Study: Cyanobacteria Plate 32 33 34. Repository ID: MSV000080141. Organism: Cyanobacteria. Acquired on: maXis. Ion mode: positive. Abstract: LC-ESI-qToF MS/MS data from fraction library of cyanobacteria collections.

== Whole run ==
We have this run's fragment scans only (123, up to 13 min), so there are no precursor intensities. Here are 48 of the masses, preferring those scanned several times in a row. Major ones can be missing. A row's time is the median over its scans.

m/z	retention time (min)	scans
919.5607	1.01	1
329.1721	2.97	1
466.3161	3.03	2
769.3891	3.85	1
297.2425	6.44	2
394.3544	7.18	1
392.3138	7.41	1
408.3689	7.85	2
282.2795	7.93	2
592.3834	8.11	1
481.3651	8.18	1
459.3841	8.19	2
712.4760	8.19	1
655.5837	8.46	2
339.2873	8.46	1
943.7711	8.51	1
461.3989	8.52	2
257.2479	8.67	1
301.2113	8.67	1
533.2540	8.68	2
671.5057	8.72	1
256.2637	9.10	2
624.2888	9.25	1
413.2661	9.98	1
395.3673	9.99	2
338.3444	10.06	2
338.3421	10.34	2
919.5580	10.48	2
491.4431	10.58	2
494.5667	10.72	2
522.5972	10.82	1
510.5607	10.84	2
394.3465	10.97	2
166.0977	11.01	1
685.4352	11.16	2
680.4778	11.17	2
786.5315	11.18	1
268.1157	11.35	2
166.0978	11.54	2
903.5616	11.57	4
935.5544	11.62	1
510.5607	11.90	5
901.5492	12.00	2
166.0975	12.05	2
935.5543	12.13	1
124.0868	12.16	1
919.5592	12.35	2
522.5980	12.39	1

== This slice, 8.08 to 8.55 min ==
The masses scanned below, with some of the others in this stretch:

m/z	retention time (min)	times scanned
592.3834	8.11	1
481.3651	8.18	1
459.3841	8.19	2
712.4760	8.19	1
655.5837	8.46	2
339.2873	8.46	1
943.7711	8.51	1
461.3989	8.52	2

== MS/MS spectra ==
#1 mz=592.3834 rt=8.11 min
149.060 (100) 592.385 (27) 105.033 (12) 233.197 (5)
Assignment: Ion formula probably C33H54NO8+. (p = 0.62).
Peak formulas, by exact mass:
592.385 C33H54NO8+ precursor
149.060 C9H9O2+
105.033 C7H5O+

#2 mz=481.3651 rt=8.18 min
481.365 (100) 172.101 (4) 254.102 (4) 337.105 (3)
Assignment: Ion formula C30H50NaO3+; adduct and structure open. This ion alone may not settle the call.

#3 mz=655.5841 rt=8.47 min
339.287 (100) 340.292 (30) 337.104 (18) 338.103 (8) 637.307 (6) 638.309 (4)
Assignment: Ion formula probably C38H80NaO6+. This scan alone may not settle the call. (p = 0.89)

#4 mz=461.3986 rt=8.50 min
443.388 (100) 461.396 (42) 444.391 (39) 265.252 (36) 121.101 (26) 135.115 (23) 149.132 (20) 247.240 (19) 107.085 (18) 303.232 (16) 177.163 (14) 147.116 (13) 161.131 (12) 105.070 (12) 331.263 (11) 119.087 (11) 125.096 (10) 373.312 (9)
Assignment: Ion C30H53O3+, likely [M+H]+ of C30H52O3; structure open. (p = 0.84).
Peak formulas, by exact mass:
461.396 C30H53O3+ precursor
443.388 C30H51O2+ (loss of H2O)
373.312 C25H41O2+ (loss of C5H12O)
331.263 C22H35O2+ (loss of C8H18O)
303.232 C20H31O2+ (loss of C10H22O)
265.252 C18H33O+ (loss of C12H20O2)
177.163 C13H21+
149.132 C11H17+
147.116 C11H15+
125.096 C8H13O+
121.101 C9H13+
107.085 C8H11+
105.070 C8H9+

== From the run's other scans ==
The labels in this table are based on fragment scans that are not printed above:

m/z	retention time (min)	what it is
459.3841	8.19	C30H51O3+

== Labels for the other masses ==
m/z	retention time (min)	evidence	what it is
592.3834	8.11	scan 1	tentatively C33H54NO8+
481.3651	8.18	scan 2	probably C30H50NaO3+
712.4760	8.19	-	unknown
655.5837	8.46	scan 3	tentatively C38H80NaO6+
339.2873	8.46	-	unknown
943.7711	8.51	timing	probably [2M+Na]+ of the molecule that gives 461.3989 (C30H52O3)
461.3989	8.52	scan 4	probably C30H52O3 [M+H]+

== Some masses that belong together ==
- At 8.52 min, 2 masses probably come from one molecule, C30H52O3: 461.3989 [M+H]+ and 943.7711 [2M+Na]+.